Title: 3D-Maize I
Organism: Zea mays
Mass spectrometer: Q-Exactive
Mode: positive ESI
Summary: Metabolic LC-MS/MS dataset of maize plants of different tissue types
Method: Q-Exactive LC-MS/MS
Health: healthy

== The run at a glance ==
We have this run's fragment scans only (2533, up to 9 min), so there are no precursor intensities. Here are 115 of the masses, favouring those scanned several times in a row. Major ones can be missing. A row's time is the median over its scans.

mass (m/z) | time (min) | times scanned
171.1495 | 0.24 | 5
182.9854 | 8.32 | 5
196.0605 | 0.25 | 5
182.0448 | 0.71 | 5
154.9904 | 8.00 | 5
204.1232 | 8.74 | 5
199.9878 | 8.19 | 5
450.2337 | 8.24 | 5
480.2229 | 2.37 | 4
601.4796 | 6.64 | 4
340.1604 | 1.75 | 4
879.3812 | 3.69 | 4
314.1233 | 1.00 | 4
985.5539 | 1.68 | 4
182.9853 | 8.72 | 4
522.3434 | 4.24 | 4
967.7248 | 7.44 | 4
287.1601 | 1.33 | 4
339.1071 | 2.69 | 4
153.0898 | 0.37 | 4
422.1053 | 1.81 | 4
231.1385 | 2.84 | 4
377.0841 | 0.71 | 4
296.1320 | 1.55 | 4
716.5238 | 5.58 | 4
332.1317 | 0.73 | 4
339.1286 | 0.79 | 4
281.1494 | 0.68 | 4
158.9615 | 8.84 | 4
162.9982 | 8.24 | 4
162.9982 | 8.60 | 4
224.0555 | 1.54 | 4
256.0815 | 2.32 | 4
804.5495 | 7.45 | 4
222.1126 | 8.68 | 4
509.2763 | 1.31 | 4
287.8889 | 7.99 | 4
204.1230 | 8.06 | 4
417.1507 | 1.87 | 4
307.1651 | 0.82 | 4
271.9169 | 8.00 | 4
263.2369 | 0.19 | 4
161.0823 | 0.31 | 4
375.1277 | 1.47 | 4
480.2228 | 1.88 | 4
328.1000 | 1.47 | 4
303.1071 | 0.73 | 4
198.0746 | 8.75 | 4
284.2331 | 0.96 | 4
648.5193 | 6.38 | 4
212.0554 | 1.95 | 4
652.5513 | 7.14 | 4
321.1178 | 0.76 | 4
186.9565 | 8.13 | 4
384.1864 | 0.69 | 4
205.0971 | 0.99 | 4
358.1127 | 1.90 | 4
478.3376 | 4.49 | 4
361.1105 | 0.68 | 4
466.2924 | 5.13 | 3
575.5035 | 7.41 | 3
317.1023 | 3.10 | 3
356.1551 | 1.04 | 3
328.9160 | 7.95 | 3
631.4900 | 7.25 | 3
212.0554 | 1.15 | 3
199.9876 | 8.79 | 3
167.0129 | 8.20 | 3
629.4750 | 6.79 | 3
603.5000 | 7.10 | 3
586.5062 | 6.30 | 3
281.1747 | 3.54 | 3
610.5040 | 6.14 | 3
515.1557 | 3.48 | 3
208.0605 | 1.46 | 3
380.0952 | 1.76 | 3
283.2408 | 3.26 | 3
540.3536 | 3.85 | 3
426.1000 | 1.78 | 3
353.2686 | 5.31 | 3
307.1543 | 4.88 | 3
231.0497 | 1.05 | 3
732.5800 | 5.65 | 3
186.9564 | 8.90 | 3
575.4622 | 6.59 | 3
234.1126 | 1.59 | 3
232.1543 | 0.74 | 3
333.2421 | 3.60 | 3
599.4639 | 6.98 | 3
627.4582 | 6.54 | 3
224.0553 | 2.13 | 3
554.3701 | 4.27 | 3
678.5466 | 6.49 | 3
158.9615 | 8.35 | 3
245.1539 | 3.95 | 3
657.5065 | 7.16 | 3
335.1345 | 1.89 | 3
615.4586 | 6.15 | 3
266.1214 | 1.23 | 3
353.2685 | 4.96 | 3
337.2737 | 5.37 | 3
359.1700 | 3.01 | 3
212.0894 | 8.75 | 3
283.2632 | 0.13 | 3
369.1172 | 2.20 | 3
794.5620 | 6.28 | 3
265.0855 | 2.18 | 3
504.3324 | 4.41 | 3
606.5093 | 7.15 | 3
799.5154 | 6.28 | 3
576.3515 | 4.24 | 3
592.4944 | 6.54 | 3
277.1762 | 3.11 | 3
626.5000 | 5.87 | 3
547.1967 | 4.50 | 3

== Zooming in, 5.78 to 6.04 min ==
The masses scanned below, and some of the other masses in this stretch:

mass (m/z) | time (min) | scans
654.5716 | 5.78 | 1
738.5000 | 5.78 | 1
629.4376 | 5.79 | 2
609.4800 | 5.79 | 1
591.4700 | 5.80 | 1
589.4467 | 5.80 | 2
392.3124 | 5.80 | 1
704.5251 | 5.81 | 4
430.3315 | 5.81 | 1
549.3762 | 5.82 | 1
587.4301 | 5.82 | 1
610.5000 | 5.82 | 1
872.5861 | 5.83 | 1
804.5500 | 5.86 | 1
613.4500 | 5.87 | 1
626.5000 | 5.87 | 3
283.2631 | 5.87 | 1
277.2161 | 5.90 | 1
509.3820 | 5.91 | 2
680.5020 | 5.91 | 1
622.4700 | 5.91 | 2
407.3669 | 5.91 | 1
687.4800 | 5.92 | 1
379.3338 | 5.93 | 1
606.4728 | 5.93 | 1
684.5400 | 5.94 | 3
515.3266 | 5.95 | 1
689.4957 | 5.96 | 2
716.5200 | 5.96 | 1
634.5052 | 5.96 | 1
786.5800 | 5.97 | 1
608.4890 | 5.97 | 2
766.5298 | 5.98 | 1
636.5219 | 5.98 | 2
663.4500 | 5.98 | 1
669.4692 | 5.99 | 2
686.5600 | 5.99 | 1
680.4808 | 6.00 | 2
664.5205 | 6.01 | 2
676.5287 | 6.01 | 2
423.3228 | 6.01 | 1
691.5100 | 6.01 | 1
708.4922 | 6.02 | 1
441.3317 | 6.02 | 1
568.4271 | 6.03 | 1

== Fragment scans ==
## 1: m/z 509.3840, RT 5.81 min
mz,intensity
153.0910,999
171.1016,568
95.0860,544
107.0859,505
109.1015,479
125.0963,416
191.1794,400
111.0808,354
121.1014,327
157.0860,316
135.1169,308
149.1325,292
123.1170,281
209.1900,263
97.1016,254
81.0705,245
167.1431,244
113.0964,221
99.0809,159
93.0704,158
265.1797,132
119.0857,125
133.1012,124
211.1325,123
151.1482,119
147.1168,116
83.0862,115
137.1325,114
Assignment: The ion is C30H53O6+.
Assigned peaks:
81.0705 C6H9+
83.0862 C6H11+
93.0704 C7H9+
95.0860 C7H11+
97.1016 C7H13+
99.0809 C6H11O+
107.0859 C8H11+
109.1015 C8H13+
111.0808 C7H11O+
113.0964 C7H13O+
119.0857 C9H11+
121.1014 C9H13+
123.1170 C9H15+
125.0963 C8H13O+
133.1012 C10H13+
135.1169 C10H15+
137.1325 C10H17+
147.1168 C11H15+
149.1325 C11H17+
151.1482 C11H19+
153.0910 C9H13O2+
157.0860 C8H13O3+
167.1431 C11H19O+
171.1016 C9H15O3+
191.1794 C14H23+
209.1900 C14H25O+
211.1325 C12H19O3+
265.1797 C16H25O3+

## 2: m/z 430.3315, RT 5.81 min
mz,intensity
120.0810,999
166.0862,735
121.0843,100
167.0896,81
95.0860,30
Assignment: C27H44NO3+; most likely C27H43NO3 as [M+H]+. No structure assigned.
Assigned peaks:
120.0810 C8H10N+
166.0862 C9H12NO2+

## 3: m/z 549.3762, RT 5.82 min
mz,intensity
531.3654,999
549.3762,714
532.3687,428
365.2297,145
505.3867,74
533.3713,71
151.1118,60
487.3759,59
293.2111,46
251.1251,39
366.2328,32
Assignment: C30H54NaO7+; most likely C30H54O7 as [M+Na]+. No structure assigned.
Assigned peaks:
151.1118 C10H15O+
293.2111 C18H29O3+
365.2297 C19H34NaO5+
487.3759 C29H52NaO4+
505.3867 C29H54NaO5+
531.3654 C30H52NaO6+
549.3762 C30H54NaO7+ (precursor)

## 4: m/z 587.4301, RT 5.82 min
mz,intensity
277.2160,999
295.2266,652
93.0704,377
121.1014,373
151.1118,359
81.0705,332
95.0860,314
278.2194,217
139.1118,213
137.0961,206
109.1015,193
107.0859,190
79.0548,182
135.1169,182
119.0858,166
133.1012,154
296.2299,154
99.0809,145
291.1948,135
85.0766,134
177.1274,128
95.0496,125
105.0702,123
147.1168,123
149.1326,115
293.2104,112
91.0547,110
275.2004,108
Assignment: Tentative composition C36H59O6+.
Assigned peaks:
79.0548 C6H7+
81.0705 C6H9+
91.0547 C7H7+
93.0704 C7H9+
95.0496 C6H7O+
95.0860 C7H11+
99.0809 C6H11O+
105.0702 C8H9+
107.0859 C8H11+
109.1015 C8H13+
119.0858 C9H11+
121.1014 C9H13+
133.1012 C10H13+
135.1169 C10H15+
137.0961 C9H13O+
139.1118 C9H15O+
147.1168 C11H15+
149.1326 C11H17+
151.1118 C10H15O+
177.1274 C12H17O+
275.2004 C18H27O2+
277.2160 C18H29O2+
291.1948 C18H27O3+
293.2104 C18H29O3+
295.2266 C18H31O3+

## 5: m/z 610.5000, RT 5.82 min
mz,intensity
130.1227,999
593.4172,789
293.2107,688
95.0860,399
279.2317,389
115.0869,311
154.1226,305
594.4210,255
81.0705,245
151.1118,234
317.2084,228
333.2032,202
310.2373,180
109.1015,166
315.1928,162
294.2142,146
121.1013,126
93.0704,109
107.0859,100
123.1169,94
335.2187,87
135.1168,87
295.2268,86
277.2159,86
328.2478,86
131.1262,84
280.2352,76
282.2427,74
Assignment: Tentative composition C36H68NO6+. This scan alone may not settle the call.
Assigned peaks:
81.0705 C6H9+
93.0704 C7H9+
95.0860 C7H11+
107.0859 C8H11+
109.1015 C8H13+
121.1013 C9H13+
123.1169 C9H15+
135.1168 C10H15+
151.1118 C10H15O+
154.1226 C9H16NO+
277.2159 C18H29O2+
279.2317 C18H31O2+
282.2427 C17H32NO2+
293.2107 C18H29O3+
295.2268 C18H31O3+
310.2373 C18H32NO3+
328.2478 C18H34NO4+

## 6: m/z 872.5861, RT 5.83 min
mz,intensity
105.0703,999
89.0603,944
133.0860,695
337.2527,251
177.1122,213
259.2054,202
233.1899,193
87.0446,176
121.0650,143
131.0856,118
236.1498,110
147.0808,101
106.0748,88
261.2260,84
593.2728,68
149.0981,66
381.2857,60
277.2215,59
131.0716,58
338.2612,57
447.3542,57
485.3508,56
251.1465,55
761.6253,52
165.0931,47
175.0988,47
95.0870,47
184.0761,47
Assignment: By mass alone: 131.0856 C10H11+, 105.0703 C8H9+, 89.0603 C4H9O2+, 87.0446 C4H7O2+.

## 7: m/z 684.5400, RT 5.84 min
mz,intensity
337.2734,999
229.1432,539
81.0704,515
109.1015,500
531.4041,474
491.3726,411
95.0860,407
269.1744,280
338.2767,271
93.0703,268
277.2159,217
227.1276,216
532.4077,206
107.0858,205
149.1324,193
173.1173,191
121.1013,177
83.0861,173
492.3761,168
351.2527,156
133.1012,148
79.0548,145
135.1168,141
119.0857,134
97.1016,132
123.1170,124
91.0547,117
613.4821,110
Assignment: By mass alone: 149.1324 C11H17+, 135.1168 C10H15+, 133.1012 C10H13+, 123.1170 C9H15+, 121.1013 C9H13+, 119.0857 C9H11+, 109.1015 C8H13+, 107.0858 C8H11+, 97.1016 C7H13+, 95.0860 C7H11+, 93.0703 C7H9+, 91.0547 C7H7+, 83.0861 C6H11+, 81.0704 C6H9+, 79.0548 C6H7+.

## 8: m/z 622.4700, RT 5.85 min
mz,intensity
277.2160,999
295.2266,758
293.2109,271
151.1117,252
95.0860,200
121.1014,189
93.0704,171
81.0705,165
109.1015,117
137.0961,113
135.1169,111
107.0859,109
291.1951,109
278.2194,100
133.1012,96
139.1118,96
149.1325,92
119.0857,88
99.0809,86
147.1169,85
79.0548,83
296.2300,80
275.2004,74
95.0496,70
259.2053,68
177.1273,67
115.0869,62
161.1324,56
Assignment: C36H64NO7+; most likely C36H60O7 as [M+NH4]+. No structure assigned.
Assigned peaks:
79.0548 C6H7+
81.0705 C6H9+
93.0704 C7H9+
95.0496 C6H7O+
95.0860 C7H11+
99.0809 C6H11O+
107.0859 C8H11+
109.1015 C8H13+
119.0857 C9H11+
121.1014 C9H13+
133.1012 C10H13+
135.1169 C10H15+
137.0961 C9H13O+
139.1118 C9H15O+
147.1169 C11H15+
149.1325 C11H17+
151.1117 C10H15O+
161.1324 C12H17+
177.1273 C12H17O+
259.2053 C18H27O+
275.2004 C18H27O2+
277.2160 C18H29O2+
291.1951 C18H27O3+
293.2109 C18H29O3+
295.2266 C18H31O3+

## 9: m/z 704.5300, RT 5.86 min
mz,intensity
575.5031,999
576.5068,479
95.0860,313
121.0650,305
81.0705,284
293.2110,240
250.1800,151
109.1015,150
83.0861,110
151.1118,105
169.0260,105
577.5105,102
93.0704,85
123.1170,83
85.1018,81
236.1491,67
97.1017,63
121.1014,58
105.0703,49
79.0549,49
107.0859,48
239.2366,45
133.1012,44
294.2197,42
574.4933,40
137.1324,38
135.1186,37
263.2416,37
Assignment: By mass alone: 123.1170 C9H15+, 121.1014 C9H13+, 109.1015 C8H13+, 97.1017 C7H13+, 95.0860 C7H11+, 93.0704 C7H9+, 85.1018 C6H13+, 83.0861 C6H11+, 81.0705 C6H9+.

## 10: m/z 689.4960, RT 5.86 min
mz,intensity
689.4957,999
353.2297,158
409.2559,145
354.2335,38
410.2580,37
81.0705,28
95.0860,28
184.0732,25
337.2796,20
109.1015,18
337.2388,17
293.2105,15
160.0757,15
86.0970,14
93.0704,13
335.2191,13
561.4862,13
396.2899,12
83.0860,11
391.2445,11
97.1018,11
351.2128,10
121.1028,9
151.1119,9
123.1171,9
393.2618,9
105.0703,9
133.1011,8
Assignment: Tentative composition C39H70NaO8+. The call may need more than this one scan.
Assigned peaks:
81.0705 C6H9+
83.0860 C6H11+
93.0704 C7H9+
95.0860 C7H11+
97.1018 C7H13+
105.0703 C8H9+
109.1015 C8H13+
123.1171 C9H15+
133.1011 C10H13+
151.1119 C10H15O+
335.2191 C18H32NaO4+
337.2388 C20H33O4+
353.2297 C18H34NaO5+
391.2445 C21H36NaO5+
393.2618 C21H38NaO5+
409.2559 C21H38NaO6+
689.4957 C39H70NaO8+ (precursor)

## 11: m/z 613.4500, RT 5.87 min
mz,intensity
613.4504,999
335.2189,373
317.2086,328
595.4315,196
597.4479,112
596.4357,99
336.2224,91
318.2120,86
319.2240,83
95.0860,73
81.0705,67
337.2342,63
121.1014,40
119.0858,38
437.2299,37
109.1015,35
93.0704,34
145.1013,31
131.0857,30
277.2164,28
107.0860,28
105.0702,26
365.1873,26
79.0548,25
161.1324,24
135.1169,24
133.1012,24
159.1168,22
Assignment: By mass alone: 161.1324 C12H17+, 159.1168 C12H15+, 145.1013 C11H13+, 135.1169 C10H15+, 133.1012 C10H13+, 131.0857 C10H11+, 121.1014 C9H13+, 119.0858 C9H11+, 109.1015 C8H13+, 107.0860 C8H11+, 105.0702 C8H9+, 95.0860 C7H11+, 93.0704 C7H9+, 81.0705 C6H9+, 79.0548 C6H7+.

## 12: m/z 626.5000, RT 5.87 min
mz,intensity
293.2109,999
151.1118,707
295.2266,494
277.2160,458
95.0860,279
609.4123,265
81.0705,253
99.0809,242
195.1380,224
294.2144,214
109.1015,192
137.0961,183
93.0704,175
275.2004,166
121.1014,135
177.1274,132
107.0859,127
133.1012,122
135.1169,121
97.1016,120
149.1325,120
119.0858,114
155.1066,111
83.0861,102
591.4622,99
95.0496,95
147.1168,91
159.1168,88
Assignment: C36H68NO7+; most likely C36H64O7 as [M+NH4]+. No structure assigned. This ion alone may not settle the call.
Assigned peaks:
81.0705 C6H9+
83.0861 C6H11+
93.0704 C7H9+
95.0496 C6H7O+
95.0860 C7H11+
97.1016 C7H13+
99.0809 C6H11O+
107.0859 C8H11+
109.1015 C8H13+
119.0858 C9H11+
121.1014 C9H13+
133.1012 C10H13+
135.1169 C10H15+
137.0961 C9H13O+
147.1168 C11H15+
149.1325 C11H17+
151.1118 C10H15O+
155.1066 C9H15O2+
159.1168 C12H15+
177.1274 C12H17O+
195.1380 C12H19O2+
275.2004 C18H27O2+
277.2160 C18H29O2+
293.2109 C18H29O3+
295.2266 C18H31O3+
591.4622 C36H63O6+

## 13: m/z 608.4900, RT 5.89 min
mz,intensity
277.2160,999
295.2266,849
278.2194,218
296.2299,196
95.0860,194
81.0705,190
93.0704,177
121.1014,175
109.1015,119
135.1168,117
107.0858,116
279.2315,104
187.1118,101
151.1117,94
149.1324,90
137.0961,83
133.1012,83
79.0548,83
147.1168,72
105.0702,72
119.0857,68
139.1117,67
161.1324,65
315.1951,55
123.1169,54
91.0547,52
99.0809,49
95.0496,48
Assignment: Tentative composition C36H66NO6+.
Assigned peaks:
79.0548 C6H7+
81.0705 C6H9+
91.0547 C7H7+
93.0704 C7H9+
95.0496 C6H7O+
95.0860 C7H11+
99.0809 C6H11O+
105.0702 C8H9+
107.0858 C8H11+
109.1015 C8H13+
119.0857 C9H11+
121.1014 C9H13+
123.1169 C9H15+
133.1012 C10H13+
135.1168 C10H15+
137.0961 C9H13O+
139.1117 C9H15O+
147.1168 C11H15+
149.1324 C11H17+
151.1117 C10H15O+
161.1324 C12H17+
187.1118 C13H15O+
277.2160 C18H29O2+
279.2315 C18H31O2+
295.2266 C18H31O3+
315.1951 C20H27O3+

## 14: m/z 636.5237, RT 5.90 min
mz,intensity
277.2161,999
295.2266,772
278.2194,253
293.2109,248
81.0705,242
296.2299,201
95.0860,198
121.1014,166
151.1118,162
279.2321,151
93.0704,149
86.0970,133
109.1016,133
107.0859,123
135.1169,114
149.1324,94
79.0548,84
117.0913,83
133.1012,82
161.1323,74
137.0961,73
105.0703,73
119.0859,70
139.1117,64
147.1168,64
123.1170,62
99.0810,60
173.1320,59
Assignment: By mass alone: 173.1320 C13H17+, 161.1323 C12H17+, 149.1324 C11H17+, 147.1168 C11H15+, 135.1169 C10H15+, 133.1012 C10H13+, 123.1170 C9H15+, 121.1014 C9H13+, 119.0859 C9H11+, 117.0913 C6H13O2+, 109.1016 C8H13+, 107.0859 C8H11+, 105.0703 C8H9+, 99.0810 C6H11O+, 95.0860 C7H11+, 93.0704 C7H9+, 86.0970 C5H12N+, 81.0705 C6H9+, 79.0548 C6H7+.

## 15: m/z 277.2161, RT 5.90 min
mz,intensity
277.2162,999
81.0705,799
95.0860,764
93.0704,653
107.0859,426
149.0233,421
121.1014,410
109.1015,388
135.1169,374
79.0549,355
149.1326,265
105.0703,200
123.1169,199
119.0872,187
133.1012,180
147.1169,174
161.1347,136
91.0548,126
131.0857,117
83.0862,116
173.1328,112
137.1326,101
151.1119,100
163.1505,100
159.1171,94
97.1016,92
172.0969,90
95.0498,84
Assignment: The ion is C18H29O2+.
Assigned peaks:
79.0549 C6H7+
81.0705 C6H9+
83.0862 C6H11+
91.0548 C7H7+
93.0704 C7H9+
95.0498 C6H7O+
95.0860 C7H11+
97.1016 C7H13+
105.0703 C8H9+
107.0859 C8H11+
109.1015 C8H13+
121.1014 C9H13+
123.1169 C9H15+
131.0857 C10H11+
133.1012 C10H13+
135.1169 C10H15+
137.1326 C10H17+
147.1169 C11H15+
149.1326 C11H17+
151.1119 C10H15O+
159.1171 C12H15+
173.1328 C13H17+
277.2162 C18H29O2+ (precursor)

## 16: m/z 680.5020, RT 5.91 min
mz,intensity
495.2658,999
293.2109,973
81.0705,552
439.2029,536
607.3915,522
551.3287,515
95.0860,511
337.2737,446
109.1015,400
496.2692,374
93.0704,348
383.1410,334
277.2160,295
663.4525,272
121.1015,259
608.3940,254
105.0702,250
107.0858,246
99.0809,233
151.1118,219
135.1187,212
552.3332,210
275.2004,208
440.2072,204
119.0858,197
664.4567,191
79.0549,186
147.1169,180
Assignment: By mass alone: 147.1169 C11H15+, 121.1015 C9H13+, 119.0858 C9H11+, 109.1015 C8H13+, 107.0858 C8H11+, 105.0702 C8H9+, 99.0809 C6H11O+, 95.0860 C7H11+, 93.0704 C7H9+, 81.0705 C6H9+, 79.0549 C6H7+.

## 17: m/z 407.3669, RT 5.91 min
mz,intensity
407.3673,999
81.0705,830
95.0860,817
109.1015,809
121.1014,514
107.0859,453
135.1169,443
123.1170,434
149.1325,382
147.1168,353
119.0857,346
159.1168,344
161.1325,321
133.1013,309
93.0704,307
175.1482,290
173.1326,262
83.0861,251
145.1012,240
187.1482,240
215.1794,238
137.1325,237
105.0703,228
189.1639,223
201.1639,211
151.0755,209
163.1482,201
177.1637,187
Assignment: The ion is C30H47+.
Assigned peaks:
81.0705 C6H9+
83.0861 C6H11+
93.0704 C7H9+
95.0860 C7H11+
105.0703 C8H9+
107.0859 C8H11+
109.1015 C8H13+
119.0857 C9H11+
121.1014 C9H13+
123.1170 C9H15+
133.1013 C10H13+
135.1169 C10H15+
137.1325 C10H17+
145.1012 C11H13+
147.1168 C11H15+
149.1325 C11H17+
159.1168 C12H15+
161.1325 C12H17+
163.1482 C12H19+
173.1326 C13H17+
175.1482 C13H19+
177.1637 C13H21+
187.1482 C14H19+
189.1639 C14H21+
201.1639 C15H21+
215.1794 C16H23+
407.3673 C30H47+ (precursor)

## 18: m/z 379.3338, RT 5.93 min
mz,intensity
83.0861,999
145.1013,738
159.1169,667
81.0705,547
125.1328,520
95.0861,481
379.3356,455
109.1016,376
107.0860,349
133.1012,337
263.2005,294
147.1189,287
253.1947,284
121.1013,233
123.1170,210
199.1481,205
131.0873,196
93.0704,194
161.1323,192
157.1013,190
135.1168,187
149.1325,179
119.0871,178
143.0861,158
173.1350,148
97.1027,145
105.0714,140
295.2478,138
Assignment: The ion is C28H43+.
Assigned peaks:
81.0705 C6H9+
83.0861 C6H11+
93.0704 C7H9+
95.0861 C7H11+
107.0860 C8H11+
109.1016 C8H13+
121.1013 C9H13+
123.1170 C9H15+
125.1328 C9H17+
133.1012 C10H13+
135.1168 C10H15+
143.0861 C11H11+
145.1013 C11H13+
149.1325 C11H17+
157.1013 C12H13+
159.1169 C12H15+
161.1323 C12H17+
199.1481 C15H19+
253.1947 C19H25+
379.3356 C28H43+ (precursor)

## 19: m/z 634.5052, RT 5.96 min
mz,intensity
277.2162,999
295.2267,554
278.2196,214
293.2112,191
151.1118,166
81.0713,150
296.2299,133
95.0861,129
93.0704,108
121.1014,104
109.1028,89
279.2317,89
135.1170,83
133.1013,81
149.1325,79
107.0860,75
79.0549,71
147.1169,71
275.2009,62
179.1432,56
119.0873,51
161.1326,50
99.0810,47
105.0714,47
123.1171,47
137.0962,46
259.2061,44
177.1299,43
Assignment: Ranked ion formulas (unconfirmed): C38H68NO6+, score 0.59. Assuming C38H68NO6+: fragments: 295.2267 C18H31O3+, 293.2112 C18H29O3+, 279.2317 C18H31O2+, 277.2162 C18H29O2+, 275.2009 C18H27O2+, 259.2061 C18H27O+, 179.1432 C12H19O+, 161.1326 C12H17+, 151.1118 C10H15O+, 149.1325 C11H17+, 147.1169 C11H15+, 137.0962 C9H13O+, 135.1170 C10H15+, 133.1013 C10H13+, 123.1171 C9H15+, 121.1014 C9H13+, 107.0860 C8H11+, 99.0810 C6H11O+, 95.0861 C7H11+, 93.0704 C7H9+, 79.0549 C6H7+.

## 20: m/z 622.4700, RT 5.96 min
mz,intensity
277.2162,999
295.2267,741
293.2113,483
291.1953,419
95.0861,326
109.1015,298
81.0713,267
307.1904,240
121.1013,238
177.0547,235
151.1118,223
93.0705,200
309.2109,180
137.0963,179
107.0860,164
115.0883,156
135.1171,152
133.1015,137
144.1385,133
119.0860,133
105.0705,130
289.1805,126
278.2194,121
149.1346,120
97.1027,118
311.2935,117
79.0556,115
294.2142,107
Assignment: C36H64NO7+; most likely C36H60O7 as [M+NH4]+. No structure assigned.
Assigned peaks:
93.0705 C7H9+
95.0861 C7H11+
105.0705 C8H9+
107.0860 C8H11+
109.1015 C8H13+
119.0860 C9H11+
121.1013 C9H13+
133.1015 C10H13+
135.1171 C10H15+
137.0963 C9H13O+
151.1118 C10H15O+
177.0547 C10H9O3+
277.2162 C18H29O2+
289.1805 C18H25O3+
291.1953 C18H27O3+
293.2113 C18H29O3+
295.2267 C18H31O3+
307.1904 C18H27O4+
309.2109 C21H27NO+•

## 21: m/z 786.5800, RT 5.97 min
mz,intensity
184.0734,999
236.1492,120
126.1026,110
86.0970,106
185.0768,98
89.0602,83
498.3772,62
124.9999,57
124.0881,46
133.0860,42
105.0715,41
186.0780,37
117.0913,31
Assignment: By mass alone: 126.1026 C6H12N3+, 89.0602 C4H9O2+, 86.0970 C5H12N+.

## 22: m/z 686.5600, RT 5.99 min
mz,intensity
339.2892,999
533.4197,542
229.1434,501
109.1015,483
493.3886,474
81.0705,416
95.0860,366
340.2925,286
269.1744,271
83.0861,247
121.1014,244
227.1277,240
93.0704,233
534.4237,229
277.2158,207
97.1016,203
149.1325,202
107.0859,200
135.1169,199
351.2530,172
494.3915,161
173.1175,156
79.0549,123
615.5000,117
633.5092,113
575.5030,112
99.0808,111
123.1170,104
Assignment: Tentative composition C39H76NO8+.
Assigned peaks:
79.0549 C6H7+
81.0705 C6H9+
83.0861 C6H11+
93.0704 C7H9+
95.0860 C7H11+
97.1016 C7H13+
99.0808 C6H11O+
107.0859 C8H11+
109.1015 C8H13+
121.1014 C9H13+
123.1170 C9H15+
135.1169 C10H15+
149.1325 C11H17+
173.1175 C9H17O3+
227.1277 C12H19O4+
229.1434 C12H21O4+
269.1744 C15H25O4+
277.2158 C18H29O2+
339.2892 C21H39O3+
351.2530 C21H35O4+
575.5030 C37H67O4+
615.5000 C39H67O5+
633.5092 C39H69O6+

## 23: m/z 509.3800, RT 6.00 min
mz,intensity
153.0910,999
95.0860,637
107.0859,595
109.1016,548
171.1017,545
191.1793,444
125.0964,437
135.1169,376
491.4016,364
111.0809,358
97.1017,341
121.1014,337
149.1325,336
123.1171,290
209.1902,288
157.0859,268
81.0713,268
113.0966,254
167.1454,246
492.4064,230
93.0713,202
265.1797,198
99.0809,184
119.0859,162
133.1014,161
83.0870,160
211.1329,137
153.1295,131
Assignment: The ion is C30H53O6+.
Assigned peaks:
95.0860 C7H11+
97.1017 C7H13+
99.0809 C6H11O+
107.0859 C8H11+
109.1016 C8H13+
111.0809 C7H11O+
113.0966 C7H13O+
119.0859 C9H11+
121.1014 C9H13+
123.1171 C9H15+
125.0964 C8H13O+
133.1014 C10H13+
135.1169 C10H15+
149.1325 C11H17+
153.0910 C9H13O2+
157.0859 C8H13O3+
171.1017 C9H15O3+
191.1793 C14H23+
209.1902 C14H25O+
211.1329 C12H19O3+
265.1797 C16H25O3+

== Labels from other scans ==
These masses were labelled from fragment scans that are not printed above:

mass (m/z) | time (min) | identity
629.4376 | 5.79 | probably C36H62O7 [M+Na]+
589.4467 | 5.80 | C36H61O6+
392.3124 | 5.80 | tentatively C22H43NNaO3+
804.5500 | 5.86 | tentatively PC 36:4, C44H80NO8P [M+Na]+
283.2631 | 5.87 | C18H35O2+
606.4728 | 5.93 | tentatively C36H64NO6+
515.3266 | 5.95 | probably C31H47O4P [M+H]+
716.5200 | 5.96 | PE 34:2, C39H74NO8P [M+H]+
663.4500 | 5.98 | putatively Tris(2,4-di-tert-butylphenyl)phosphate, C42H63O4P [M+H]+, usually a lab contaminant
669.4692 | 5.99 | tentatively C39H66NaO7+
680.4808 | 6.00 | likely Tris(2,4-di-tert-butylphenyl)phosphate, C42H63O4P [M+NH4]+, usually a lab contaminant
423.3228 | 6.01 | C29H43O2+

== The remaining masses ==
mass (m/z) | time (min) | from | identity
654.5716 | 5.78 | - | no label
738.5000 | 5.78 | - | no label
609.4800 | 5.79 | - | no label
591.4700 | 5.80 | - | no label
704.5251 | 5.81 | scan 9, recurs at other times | no label (perhaps background, or a peak's tail)
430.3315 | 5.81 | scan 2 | probably C27H43NO3 [M+H]+
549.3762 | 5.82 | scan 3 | probably C30H54O7 [M+Na]+
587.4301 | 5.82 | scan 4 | tentatively C36H59O6+
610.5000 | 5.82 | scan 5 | tentatively C36H68NO6+
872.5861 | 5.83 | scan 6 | no label
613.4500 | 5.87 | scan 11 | no label
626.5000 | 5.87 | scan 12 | probably C36H64O7 [M+NH4]+
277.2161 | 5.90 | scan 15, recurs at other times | C18H29O2+ (perhaps background, or a peak's tail)
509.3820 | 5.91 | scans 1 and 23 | C30H53O6+
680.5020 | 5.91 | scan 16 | no label
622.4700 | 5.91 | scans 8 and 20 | probably C36H60O7 [M+NH4]+
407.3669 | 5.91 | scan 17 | C30H47+
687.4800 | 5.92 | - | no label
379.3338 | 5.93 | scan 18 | C28H43+
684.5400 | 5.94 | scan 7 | no label
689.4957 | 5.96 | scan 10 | tentatively C39H70NaO8+
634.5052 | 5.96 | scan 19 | no label
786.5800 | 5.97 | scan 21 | no label
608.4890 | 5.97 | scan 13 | tentatively C36H66NO6+
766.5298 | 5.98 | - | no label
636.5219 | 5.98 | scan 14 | no label
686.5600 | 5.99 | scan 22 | tentatively C39H76NO8+
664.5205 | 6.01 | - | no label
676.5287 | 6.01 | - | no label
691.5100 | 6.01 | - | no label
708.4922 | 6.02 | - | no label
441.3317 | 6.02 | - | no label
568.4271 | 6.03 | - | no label